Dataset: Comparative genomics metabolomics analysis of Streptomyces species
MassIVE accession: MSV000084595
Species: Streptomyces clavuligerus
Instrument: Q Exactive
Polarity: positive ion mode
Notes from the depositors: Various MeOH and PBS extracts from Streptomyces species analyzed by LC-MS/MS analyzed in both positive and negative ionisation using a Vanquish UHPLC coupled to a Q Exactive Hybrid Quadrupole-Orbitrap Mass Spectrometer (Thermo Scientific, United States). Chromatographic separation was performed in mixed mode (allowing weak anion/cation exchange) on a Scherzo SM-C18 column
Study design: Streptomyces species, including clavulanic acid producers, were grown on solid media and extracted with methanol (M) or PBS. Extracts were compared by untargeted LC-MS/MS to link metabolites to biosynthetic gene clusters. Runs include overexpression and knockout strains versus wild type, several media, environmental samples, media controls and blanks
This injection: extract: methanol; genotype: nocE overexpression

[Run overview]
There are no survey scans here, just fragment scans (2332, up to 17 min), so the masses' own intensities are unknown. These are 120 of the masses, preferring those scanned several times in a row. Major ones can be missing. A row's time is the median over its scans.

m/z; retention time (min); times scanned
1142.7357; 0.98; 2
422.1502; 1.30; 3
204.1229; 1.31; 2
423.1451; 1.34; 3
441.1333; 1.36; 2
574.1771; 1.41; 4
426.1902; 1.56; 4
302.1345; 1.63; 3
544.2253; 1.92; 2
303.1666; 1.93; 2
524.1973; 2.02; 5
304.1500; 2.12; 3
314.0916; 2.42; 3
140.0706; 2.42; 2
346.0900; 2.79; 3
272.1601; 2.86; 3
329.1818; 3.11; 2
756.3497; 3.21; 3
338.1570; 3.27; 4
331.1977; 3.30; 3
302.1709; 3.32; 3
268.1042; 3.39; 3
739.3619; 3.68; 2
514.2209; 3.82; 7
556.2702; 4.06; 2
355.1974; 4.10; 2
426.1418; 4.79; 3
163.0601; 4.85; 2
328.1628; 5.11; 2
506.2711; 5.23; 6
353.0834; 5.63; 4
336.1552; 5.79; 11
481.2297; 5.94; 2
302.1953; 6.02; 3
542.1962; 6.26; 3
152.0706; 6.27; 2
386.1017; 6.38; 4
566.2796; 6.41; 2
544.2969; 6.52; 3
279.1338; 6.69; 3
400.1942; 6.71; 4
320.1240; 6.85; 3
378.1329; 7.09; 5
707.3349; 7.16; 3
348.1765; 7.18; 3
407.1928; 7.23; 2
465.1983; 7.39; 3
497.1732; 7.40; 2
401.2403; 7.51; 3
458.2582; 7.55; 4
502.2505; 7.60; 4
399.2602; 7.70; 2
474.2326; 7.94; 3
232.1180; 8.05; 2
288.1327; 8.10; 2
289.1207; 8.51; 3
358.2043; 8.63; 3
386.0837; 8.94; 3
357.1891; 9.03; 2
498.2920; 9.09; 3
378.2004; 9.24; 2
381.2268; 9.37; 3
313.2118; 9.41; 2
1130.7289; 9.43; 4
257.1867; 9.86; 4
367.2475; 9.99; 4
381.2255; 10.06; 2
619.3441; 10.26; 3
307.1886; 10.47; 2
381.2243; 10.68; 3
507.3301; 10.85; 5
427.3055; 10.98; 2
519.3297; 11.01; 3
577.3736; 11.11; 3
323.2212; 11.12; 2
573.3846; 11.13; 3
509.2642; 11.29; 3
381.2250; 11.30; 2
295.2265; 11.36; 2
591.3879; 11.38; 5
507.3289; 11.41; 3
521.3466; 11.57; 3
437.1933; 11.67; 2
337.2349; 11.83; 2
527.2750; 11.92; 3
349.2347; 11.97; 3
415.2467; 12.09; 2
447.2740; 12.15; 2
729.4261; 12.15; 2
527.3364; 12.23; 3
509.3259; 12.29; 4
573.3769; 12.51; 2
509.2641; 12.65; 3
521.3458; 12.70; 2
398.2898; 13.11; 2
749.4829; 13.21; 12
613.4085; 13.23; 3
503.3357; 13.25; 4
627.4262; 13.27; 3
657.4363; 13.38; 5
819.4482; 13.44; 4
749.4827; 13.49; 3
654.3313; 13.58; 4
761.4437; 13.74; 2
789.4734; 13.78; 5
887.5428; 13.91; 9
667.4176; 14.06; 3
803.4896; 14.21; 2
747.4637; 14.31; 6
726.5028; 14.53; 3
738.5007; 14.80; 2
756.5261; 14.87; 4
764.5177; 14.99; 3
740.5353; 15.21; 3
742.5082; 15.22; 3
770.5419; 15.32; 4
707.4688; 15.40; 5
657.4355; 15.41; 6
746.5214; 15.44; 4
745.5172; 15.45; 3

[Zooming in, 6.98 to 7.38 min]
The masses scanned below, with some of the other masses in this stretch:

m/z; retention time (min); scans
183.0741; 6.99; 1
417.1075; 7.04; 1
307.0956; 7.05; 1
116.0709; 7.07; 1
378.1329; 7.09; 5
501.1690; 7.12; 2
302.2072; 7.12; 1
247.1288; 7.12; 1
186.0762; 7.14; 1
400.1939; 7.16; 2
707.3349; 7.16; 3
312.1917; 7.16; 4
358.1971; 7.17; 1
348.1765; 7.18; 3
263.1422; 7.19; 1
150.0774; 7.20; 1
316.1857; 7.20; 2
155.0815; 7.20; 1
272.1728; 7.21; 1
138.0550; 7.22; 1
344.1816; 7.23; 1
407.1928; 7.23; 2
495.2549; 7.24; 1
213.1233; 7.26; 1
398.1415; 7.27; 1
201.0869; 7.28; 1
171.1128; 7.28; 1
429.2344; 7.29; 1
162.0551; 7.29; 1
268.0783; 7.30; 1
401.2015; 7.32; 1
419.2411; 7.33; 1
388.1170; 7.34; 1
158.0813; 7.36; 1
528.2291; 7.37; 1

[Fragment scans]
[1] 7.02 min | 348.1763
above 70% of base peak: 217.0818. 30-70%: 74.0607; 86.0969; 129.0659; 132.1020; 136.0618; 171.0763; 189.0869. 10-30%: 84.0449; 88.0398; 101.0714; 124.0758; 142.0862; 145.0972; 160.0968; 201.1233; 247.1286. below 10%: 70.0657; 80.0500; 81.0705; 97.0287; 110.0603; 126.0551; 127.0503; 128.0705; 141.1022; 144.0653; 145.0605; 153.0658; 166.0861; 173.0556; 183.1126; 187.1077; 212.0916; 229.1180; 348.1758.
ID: Tentatively Thr-Asp-Ile, CCC(C)C(NC(=O)C(CC(=O)O)NC(=O)C(N)C(C)O)C(=O)O or a related isomer (C14H25N3O7, [M+H]+). Likely class: Polypeptides.
Assigned peaks: 348.1758: C14H26N3O7+ (precursor); 247.1286: C10H19N2O5+; 229.1180: C10H17N2O4+; 217.0818: C8H13N2O5+; 212.0916: C10H14NO4+; 201.1233: C9H17N2O3+; 189.0869: C7H13N2O4+; 187.1077: C8H15N2O3+; 183.1126: C9H15N2O2+; 173.0556: C6H9N2O4+; 171.0763: C7H11N2O3+; 166.0861: C9H12NO2+; 160.0968: C7H14NO3+; 153.0658: C7H9N2O2+; 145.0972: C6H13N2O2+; 145.0605: C5H9N2O3+; 144.0653: C6H10NO3+; 142.0862: C7H12NO2+; 141.1022: C7H13N2O+; 132.1020: C6H14NO2+; 129.0659: C5H9N2O2+; 128.0705: C6H10NO2+; 127.0503: C5H7N2O2+; 126.0551: C6H8NO2+; 124.0758: C7H10NO+; 110.0603: C6H8NO+; 101.0714: C4H9N2O+; 97.0287: C5H5O2+; 88.0398: C3H6NO2+; 86.0969: C5H12N+; 84.0449: C4H6NO+; 81.0705: C6H9+; 80.0500: C5H6N+; 74.0607: C3H8NO+; 70.0657: C4H8N+
Ranked candidates for C14H25N3O7 [M+H]+: Thr-Asp-Ile, CCC(C)C(NC(=O)C(CC(=O)O)NC(=O)C(N)C(C)O)C(=O)O (0.29); Thr-Asp-Leu, CC(C)CC(NC(=O)C(CC(=O)O)NC(=O)C(N)C(C)O)C(=O)O (0.10); none of these (0.61)

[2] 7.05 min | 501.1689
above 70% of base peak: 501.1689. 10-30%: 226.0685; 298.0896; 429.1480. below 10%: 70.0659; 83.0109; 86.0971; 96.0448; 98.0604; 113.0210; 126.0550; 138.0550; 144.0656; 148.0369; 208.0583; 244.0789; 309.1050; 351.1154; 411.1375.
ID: [M+Na]+ of C19H30N2O12, probably (NAG)(anNAM)-None, CC(=O)NC1C(OC2C3COC(O3)C(NC(C)=O)C2OC(C)C(=O)O)OC(CO)C(O)C1O.
Assigned peaks: 501.1689: C19H30N2NaO12+ (precursor); 429.1480: C16H26N2NaO10+ loss of C3H4O2; 411.1375: C16H24N2NaO9+ loss of C3H6O3; 298.0896: C11H17NNaO7+; 244.0789: C8H15NNaO6+; 226.0685: C8H13NNaO5+; 208.0583: C8H11NNaO4+; 138.0550: C7H8NO2+; 126.0550: C6H8NO2+; 113.0210: C3H6NaO3+; 96.0448: C5H6NO+; 83.0109: C2H4NaO2+; 70.0659: C4H8N+
Ranked candidates for C19H30N2O12 [M+Na]+: (NAG)(anNAM)-None, CC(=O)NC1C(OC2C3COC(O3)C(NC(C)=O)C2OC(C)C(=O)O)OC(CO)C(O)C1O (0.77); none of these (0.23)

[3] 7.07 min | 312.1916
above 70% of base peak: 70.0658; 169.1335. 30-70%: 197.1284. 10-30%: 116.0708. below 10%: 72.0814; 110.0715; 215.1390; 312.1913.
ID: Tentatively Pro-Val-Pro, CC(C)C(NC(=O)C1CCCN1)C(=O)N1CCCC1C(=O)O or a related isomer (C15H25N3O4, [M+H]+). Likely class: Carboxylic acids and derivatives.
Assigned peaks: 312.1913: C15H26N3O4+ (precursor); 197.1284: C10H17N2O2+; 169.1335: C9H17N2O+; 116.0708: C5H10NO2+; 72.0814: C4H10N+; 70.0658: C4H8N+

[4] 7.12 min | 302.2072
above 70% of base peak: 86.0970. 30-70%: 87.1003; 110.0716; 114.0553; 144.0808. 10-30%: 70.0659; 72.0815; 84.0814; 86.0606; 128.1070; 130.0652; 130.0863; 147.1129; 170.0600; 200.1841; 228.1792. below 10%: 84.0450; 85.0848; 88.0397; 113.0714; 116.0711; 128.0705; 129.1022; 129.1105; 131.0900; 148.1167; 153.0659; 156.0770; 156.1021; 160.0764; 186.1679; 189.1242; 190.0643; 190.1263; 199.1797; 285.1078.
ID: Ion C14H28N3O4+, likely [M+H]+ of C14H27N3O4; structure open.
Assigned peaks: 199.1797: C11H23N2O+; 189.1242: C8H17N2O3+; 160.0764: C10H10NO+; 156.1021: C8H14NO2+; 147.1129: C6H15N2O2+; 144.0808: C10H10N+; 130.0863: C6H12NO2+; 130.0652: C9H8N+; 129.1022: C6H13N2O+; 128.1070: C7H14NO+; 128.0705: C6H10NO2+; 116.0711: C5H10NO2+; 114.0553: C5H8NO2+; 110.0716: C5H8N3+; 88.0397: C3H6NO2+; 86.0970: C5H12N+; 86.0606: C4H8NO+; 84.0814: C5H10N+; 84.0450: C4H6NO+; 72.0815: C4H10N+; 70.0659: C4H8N+

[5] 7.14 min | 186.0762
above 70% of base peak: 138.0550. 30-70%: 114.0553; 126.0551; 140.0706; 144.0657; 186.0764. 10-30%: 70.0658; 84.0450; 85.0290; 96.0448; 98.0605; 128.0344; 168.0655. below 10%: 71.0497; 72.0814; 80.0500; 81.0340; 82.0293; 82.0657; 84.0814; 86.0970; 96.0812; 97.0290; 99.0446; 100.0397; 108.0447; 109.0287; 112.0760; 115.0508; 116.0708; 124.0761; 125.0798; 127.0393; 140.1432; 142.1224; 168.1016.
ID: Composition C8H12NO4+; not identified further.
Assigned peaks: 186.0764: C8H12NO4+ (precursor); 168.0655: C8H10NO3+ loss of H2O; 144.0657: C6H10NO3+ loss of C2H2O; 140.0706: C7H10NO2+ loss of CH2O2; 138.0550: C7H8NO2+ loss of CH4O2; 128.0344: C5H6NO3+ loss of C3H6O; 127.0393: C6H7O3+ loss of C2H5NO; 126.0551: C6H8NO2+ loss of C2H4O2; 124.0761: C7H10NO+ loss of CH2O3; 116.0708: C5H10NO2+ loss of C3H2O2; 114.0553: C5H8NO2+ loss of C3H4O2; 112.0760: C6H10NO+ loss of C2H2O3; 109.0287: C6H5O2+ loss of C2H7NO2; 108.0447: C6H6NO+ loss of C2H6O3; 100.0397: C4H6NO2+ loss of C4H6O2; 99.0446: C5H7O2+ loss of C3H5NO2; 98.0605: C5H8NO+ loss of C3H4O3; 97.0290: C5H5O2+ loss of C3H7NO2; 96.0812: C6H10N+ loss of C2H2O4; 96.0448: C5H6NO+ loss of C3H6O3; 86.0970: C5H12N+ loss of C3O4; 85.0290: C4H5O2+; 84.0814: C5H10N+; 84.0450: C4H6NO+; 82.0657: C5H8N+; 82.0293: C4H4NO+; 81.0340: C5H5O+; 80.0500: C5H6N+; 72.0814: C4H10N+; 71.0497: C4H7O+; 70.0658: C4H8N+

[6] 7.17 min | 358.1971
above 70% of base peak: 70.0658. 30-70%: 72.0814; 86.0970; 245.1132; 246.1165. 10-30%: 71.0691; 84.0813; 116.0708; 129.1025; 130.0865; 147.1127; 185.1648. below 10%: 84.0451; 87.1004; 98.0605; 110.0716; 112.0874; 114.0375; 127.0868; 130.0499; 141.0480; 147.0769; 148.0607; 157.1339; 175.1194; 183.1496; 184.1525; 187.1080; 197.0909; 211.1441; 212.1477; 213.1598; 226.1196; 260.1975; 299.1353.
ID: Tentatively Ile-Pro-Glu, CCC(C)C(N)C(=O)N1CCCC1C(=O)NC(CCC(=O)O)C(=O)O or a related isomer (C16H27N3O6, [M+H]+).
Assigned peaks: 245.1132: C10H17N2O5+; 185.1648: C10H21N2O+; 147.1127: C6H15N2O2+; 130.0865: C6H12NO2+; 129.1025: C6H13N2O+; 116.0708: C5H10NO2+; 86.0970: C5H12N+; 84.0813: C5H10N+; 72.0814: C4H10N+; 70.0658: C4H8N+
Ranked candidates for C16H27N3O6 [M+H]+: Ile-Pro-Glu, CCC(C)C(N)C(=O)N1CCCC1C(=O)NC(CCC(=O)O)C(=O)O (0.08); Leu-Pro-Glu, CC(C)CC(N)C(=O)N1CCCC1C(=O)NC(CCC(=O)O)C(=O)O (0.04); none of these (0.88)

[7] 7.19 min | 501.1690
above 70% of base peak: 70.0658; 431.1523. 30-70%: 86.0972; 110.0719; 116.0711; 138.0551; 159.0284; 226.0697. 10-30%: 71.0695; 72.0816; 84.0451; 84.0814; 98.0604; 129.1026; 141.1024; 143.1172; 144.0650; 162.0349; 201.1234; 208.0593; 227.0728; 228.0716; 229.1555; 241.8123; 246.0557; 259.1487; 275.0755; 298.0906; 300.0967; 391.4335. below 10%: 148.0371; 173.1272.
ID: Composition C19H30N2NaO12+; not identified further. Another ion of the same compound would help confirm this.
Assigned peaks: 431.1523: C17H28NaO11+ loss of C2H2N2O; 298.0906: C11H17NNaO7+; 229.1555: C11H21N2O3+; 228.0716: C6H14NO8+; 227.0728: C17H9N+•; 226.0697: C8H13NNaO5+; 208.0593: C8H11NNaO4+; 201.1234: C9H17N2O3+; 159.0284: C6H7O5+; 148.0371: C6H7NNaO2+; 144.0650: C6H10NO3+; 143.1172: C7H15N2O+; 141.1024: C7H13N2O+; 138.0551: C7H8NO2+; 129.1026: C6H13N2O+; 116.0711: C5H10NO2+; 98.0604: C5H8NO+; 86.0972: C5H12N+; 84.0814: C5H10N+; 84.0451: C4H6NO+; 72.0816: C4H10N+; 70.0658: C4H8N+

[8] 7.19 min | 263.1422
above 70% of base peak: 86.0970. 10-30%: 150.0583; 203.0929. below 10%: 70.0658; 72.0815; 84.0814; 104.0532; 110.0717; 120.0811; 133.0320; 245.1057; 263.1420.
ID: Ion C11H23N2O3S+, likely [M+H]+ of C11H22N2O3S; structure open. Likely class: Carboxylic acids and derivatives.
Assigned peaks: 263.1420: C11H23N2O3S+ (precursor); 150.0583: C5H12NO2S+; 86.0970: C5H12N+; 70.0658: C4H8N+
Ranked candidates for C11H22N2O3S [M+H]+: Leu-met, CSCCC(NC(=O)C(N)CC(C)C)C(=O)O (0.17); H-Ile-Met-OH, CCC(C)C(N)C(=O)NC(CCSC)C(=O)O (0.07); none of these (0.76)

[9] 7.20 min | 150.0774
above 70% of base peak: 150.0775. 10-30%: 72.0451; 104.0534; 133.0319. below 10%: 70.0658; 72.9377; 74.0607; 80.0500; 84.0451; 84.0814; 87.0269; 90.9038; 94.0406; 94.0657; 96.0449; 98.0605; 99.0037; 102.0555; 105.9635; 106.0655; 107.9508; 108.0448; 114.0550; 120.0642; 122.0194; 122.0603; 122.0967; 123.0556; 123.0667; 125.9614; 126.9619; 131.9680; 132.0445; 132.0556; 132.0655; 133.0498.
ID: Tentative composition C6H8N5+. This scan alone may not settle the call.

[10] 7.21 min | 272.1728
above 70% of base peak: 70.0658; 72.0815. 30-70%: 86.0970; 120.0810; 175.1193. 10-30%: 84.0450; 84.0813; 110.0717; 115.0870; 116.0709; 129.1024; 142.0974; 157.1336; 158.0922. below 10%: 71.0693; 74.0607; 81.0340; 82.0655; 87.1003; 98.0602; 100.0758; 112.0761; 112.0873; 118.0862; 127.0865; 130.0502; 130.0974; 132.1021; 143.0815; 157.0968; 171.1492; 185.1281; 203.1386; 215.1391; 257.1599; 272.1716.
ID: Tentative composition C11H22N5O3+.
Assigned peaks: 272.1716: C11H22N5O3+ (precursor); 215.1391: C10H19N2O3+ loss of CH3N3; 203.1386: C9H19N2O3+ loss of C2H3N3; 185.1281: C9H17N2O2+ loss of C2H5N3O; 175.1193: C6H15N4O2+ loss of C5H7NO; 171.1492: C9H19N2O+; 158.0922: C6H12N3O2+; 157.1336: C8H17N2O+; 157.0968: C7H13N2O2+; 143.0815: C6H11N2O2+; 142.0974: C6H12N3O+; 132.1021: C6H14NO2+; 130.0502: C5H8NO3+; 129.1024: C6H13N2O+; 127.0865: C6H11N2O+; 120.0810: C8H10N+; 118.0862: C5H12NO2+; 116.0709: C5H10NO2+; 115.0870: C5H11N2O+; 112.0873: C5H10N3+; 112.0761: C6H10NO+; 110.0717: C5H8N3+; 100.0758: C5H10NO+; 86.0970: C5H12N+; 84.0813: C5H10N+; 84.0450: C4H6NO+; 82.0655: C5H8N+; 81.0340: C5H5O+; 74.0607: C3H8NO+; 72.0815: C4H10N+; 70.0658: C4H8N+

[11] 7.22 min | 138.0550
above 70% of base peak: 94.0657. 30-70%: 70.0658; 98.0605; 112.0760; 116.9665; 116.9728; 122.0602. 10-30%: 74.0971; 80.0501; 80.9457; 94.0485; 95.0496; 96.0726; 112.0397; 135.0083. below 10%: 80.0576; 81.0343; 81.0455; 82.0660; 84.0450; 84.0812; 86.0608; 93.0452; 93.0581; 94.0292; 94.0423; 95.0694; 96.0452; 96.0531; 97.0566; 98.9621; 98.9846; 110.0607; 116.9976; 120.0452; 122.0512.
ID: Composition C7H8NO2+; not identified further.

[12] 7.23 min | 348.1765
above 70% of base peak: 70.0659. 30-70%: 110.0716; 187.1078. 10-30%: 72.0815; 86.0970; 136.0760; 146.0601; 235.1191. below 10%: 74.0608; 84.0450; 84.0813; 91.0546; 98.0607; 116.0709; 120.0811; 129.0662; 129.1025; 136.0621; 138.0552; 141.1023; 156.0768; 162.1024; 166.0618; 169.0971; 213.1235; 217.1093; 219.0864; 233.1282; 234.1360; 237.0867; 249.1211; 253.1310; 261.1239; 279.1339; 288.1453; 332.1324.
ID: Tentative composition C14H26N3O7+. This scan alone may not settle the call.
Assigned peaks: 288.1453: C13H22NO6+ loss of CH4N2O; 233.1282: C13H17N2O2+; 219.0864: C9H15O6+; 187.1078: C8H15N2O3+; 169.0971: C8H13N2O2+; 166.0618: C7H8N3O2+; 162.1024: C9H12N3+; 156.0768: C6H10N3O2+; 146.0601: C9H8NO+; 141.1023: C7H13N2O+; 138.0552: C7H8NO2+; 136.0760: C8H10NO+; 120.0811: C8H10N+; 116.0709: C5H10NO2+; 110.0716: C5H8N3+; 98.0607: C5H8NO+; 86.0970: C5H12N+; 84.0813: C5H10N+; 84.0450: C4H6NO+; 74.0608: C3H8NO+; 72.0815: C4H10N+; 70.0659: C4H8N+

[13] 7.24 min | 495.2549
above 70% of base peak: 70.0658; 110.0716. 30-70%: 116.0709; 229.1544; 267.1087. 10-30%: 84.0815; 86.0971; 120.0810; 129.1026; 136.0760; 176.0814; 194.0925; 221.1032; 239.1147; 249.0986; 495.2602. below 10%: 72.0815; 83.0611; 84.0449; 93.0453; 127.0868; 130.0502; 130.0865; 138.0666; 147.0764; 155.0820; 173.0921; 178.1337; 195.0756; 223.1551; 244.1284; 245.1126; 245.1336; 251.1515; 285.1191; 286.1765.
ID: Ion C22H35N6O7+, likely [M+H]+ of C22H34N6O7; structure open. Likely class: Polypeptides.
Assigned peaks: 495.2602: C22H35N6O7+ (precursor); 286.1765: C13H24N3O4+; 285.1191: C11H17N4O5+; 267.1087: C11H15N4O4+; 249.0986: C11H13N4O3+; 245.1126: C10H17N2O5+; 239.1147: C10H15N4O3+; 229.1544: C11H21N2O3+; 194.0925: C9H12N3O2+; 178.1337: C10H16N3+; 176.0814: C9H10N3O+; 173.0921: C7H13N2O3+; 155.0820: C7H11N2O2+; 147.0764: C5H11N2O3+; 138.0666: C6H8N3O+; 136.0760: C8H10NO+; 130.0865: C6H12NO2+; 130.0502: C5H8NO3+; 129.1026: C6H13N2O+; 127.0868: C6H11N2O+; 120.0810: C8H10N+; 116.0709: C5H10NO2+; 110.0716: C5H8N3+; 93.0453: C5H5N2+; 86.0971: C5H12N+; 84.0815: C5H10N+; 84.0449: C4H6NO+; 83.0611: C4H7N2+; 72.0815: C4H10N+; 70.0658: C4H8N+

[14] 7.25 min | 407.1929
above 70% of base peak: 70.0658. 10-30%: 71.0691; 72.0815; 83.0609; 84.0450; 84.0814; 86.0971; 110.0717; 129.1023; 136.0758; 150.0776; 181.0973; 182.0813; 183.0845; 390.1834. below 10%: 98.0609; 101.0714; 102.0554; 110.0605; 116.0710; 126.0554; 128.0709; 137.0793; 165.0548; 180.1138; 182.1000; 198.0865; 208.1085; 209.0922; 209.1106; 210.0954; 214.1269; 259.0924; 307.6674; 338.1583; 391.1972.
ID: Tentatively Gln-Pro-Tyr, NC(=O)CCC(N)C(=O)N1CCCC1C(=O)NC(Cc1ccc(O)cc1)C(=O)O or a related isomer (C19H26N4O6, [M+H]+).
Assigned peaks: 259.0924: C10H15N2O6+; 209.0922: C10H13N2O3+; 208.1085: C10H14N3O2+; 182.0813: C9H12NO3+; 181.0973: C9H13N2O2+; 180.1138: C9H14N3O+; 165.0548: C9H9O3+; 136.0758: C8H10NO+; 129.1023: C6H13N2O+; 128.0709: C6H10NO2+; 126.0554: C6H8NO2+; 116.0710: C5H10NO2+; 110.0717: C5H8N3+; 110.0605: C6H8NO+; 102.0554: C4H8NO2+; 101.0714: C4H9N2O+; 98.0609: C5H8NO+; 86.0971: C5H12N+; 84.0814: C5H10N+; 84.0450: C4H6NO+; 83.0609: C4H7N2+; 72.0815: C4H10N+; 70.0658: C4H8N+
Ranked candidates for C19H26N4O6 [M+H]+: Gln-Pro-Tyr, NC(=O)CCC(N)C(=O)N1CCCC1C(=O)NC(Cc1ccc(O)cc1)C(=O)O (0.19); none of these (0.81)

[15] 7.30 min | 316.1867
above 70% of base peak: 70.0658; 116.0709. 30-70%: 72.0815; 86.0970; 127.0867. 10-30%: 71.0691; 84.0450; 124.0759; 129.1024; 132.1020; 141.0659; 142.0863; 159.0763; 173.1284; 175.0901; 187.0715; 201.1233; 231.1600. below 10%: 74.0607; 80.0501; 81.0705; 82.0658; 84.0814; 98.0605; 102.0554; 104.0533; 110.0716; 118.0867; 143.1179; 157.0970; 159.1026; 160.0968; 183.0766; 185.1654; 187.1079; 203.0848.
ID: Ion C14H26N3O5+, likely [M+H]+ of C14H25N3O5; structure open.
Assigned peaks: 231.1600: C12H23O4+ loss of C2H3N3O; 201.1233: C9H17N2O3+; 187.1079: C8H15N2O3+; 187.0715: C7H11N2O4+; 185.1654: C10H21N2O+; 183.0766: C8H11N2O3+; 173.1284: C8H17N2O2+; 160.0968: C7H14NO3+; 159.1026: C8H15O3+; 159.0763: C6H11N2O3+; 157.0970: C7H13N2O2+; 143.1179: C7H15N2O+; 142.0863: C7H12NO2+; 141.0659: C6H9N2O2+; 132.1020: C6H14NO2+; 129.1024: C6H13N2O+; 127.0867: C6H11N2O+; 124.0759: C7H10NO+; 118.0867: C5H12NO2+; 116.0709: C5H10NO2+; 110.0716: C5H8N3+; 102.0554: C4H8NO2+; 98.0605: C5H8NO+; 86.0970: C5H12N+; 84.0814: C5H10N+; 84.0450: C4H6NO+; 82.0658: C5H8N+; 81.0705: C6H9+; 80.0501: C5H6N+; 74.0607: C3H8NO+; 72.0815: C4H10N+; 70.0658: C4H8N+
Ranked candidates for C14H25N3O5 [M+H]+: Pro-Ser-Ile, CCC(C)C(NC(=O)C(CO)NC(=O)C1CCCN1)C(=O)O (0.07); Ser-Leu-Pro, CC(C)CC(NC(=O)C(N)CO)C(=O)N1CCCC1C(=O)O (0.06); Ser-Ile-Pro, CCC(C)C(NC(=O)C(N)CO)C(=O)N1CCCC1C(=O)O (0.04); none of these (0.83)

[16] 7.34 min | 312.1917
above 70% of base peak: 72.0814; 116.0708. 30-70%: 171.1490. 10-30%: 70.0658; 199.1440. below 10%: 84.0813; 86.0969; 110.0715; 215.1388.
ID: Ion C15H26N3O4+, likely [M+H]+ of C15H25N3O4; structure open. Likely class: Carboxylic acids and derivatives.
Assigned peaks: 199.1440: C10H19N2O2+; 171.1490: C9H19N2O+; 116.0708: C5H10NO2+; 72.0814: C4H10N+; 70.0658: C4H8N+
Ranked candidates for C15H25N3O4 [M+H]+: Val-pro-pro, CC(C)C(N)C(=O)N1CCCC1C(=O)N1CCCC1C(=O)O (0.07); Pro-Val-Pro, CC(C)C(NC(=O)C1CCCN1)C(=O)N1CCCC1C(=O)O (0.05); none of these (0.88)

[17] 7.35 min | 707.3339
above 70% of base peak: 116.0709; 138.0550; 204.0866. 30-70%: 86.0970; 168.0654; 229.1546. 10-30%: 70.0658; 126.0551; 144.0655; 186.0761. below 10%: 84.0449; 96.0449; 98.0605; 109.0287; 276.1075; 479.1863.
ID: Ion C30H51N4O15+, likely [M+H]+ of C30H50N4O15; structure open.
Assigned peaks: 276.1075: C11H18NO7+; 229.1546: C11H21N2O3+; 204.0866: C8H14NO5+; 186.0761: C8H12NO4+; 168.0654: C8H10NO3+; 144.0655: C6H10NO3+; 138.0550: C7H8NO2+; 126.0551: C6H8NO2+; 116.0709: C5H10NO2+; 98.0605: C5H8NO+; 96.0449: C5H6NO+; 86.0970: C5H12N+; 84.0449: C4H6NO+; 70.0658: C4H8N+

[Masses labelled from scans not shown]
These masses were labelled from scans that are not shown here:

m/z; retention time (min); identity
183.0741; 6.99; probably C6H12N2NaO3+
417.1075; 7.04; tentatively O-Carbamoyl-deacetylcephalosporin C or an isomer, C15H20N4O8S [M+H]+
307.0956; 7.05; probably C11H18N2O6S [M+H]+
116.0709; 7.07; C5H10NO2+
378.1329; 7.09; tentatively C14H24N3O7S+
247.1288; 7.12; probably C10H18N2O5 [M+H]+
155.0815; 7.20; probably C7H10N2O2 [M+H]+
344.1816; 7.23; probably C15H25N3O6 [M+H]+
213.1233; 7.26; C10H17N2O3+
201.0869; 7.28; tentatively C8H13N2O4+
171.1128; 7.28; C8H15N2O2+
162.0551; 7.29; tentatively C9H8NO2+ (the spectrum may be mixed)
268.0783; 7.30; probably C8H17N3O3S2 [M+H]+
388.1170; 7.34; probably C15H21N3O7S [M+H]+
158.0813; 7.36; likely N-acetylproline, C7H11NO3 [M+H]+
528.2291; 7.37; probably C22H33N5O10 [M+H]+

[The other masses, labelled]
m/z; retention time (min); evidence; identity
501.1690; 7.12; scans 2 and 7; likely (NAG)(anNAM)-None, C19H30N2O12 [M+Na]+
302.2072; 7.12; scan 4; probably C14H27N3O4 [M+H]+
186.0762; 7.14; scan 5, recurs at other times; C8H12NO4+ (perhaps background, or a peak's tail)
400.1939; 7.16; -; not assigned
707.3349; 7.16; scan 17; probably C30H50N4O15 [M+H]+
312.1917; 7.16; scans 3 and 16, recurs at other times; tentatively Pro-Val-Pro or an isomer, C15H25N3O4 [M+H]+ (perhaps background, or a peak's tail)
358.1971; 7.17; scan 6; tentatively Ile-Pro-Glu or an isomer, C16H27N3O6 [M+H]+
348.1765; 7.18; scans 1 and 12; tentatively Thr-Asp-Ile or an isomer, C14H25N3O7 [M+H]+
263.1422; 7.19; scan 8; probably C11H22N2O3S [M+H]+
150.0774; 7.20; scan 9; tentatively C6H8N5+
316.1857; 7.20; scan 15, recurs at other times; probably C14H25N3O5 [M+H]+ (perhaps background, or a peak's tail)
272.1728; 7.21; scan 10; tentatively C11H22N5O3+
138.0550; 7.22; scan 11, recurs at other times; probably C7H8NO2+ (perhaps background, or a peak's tail)
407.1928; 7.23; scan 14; tentatively Gln-Pro-Tyr or an isomer, C19H26N4O6 [M+H]+
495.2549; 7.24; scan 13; probably C22H34N6O7 [M+H]+
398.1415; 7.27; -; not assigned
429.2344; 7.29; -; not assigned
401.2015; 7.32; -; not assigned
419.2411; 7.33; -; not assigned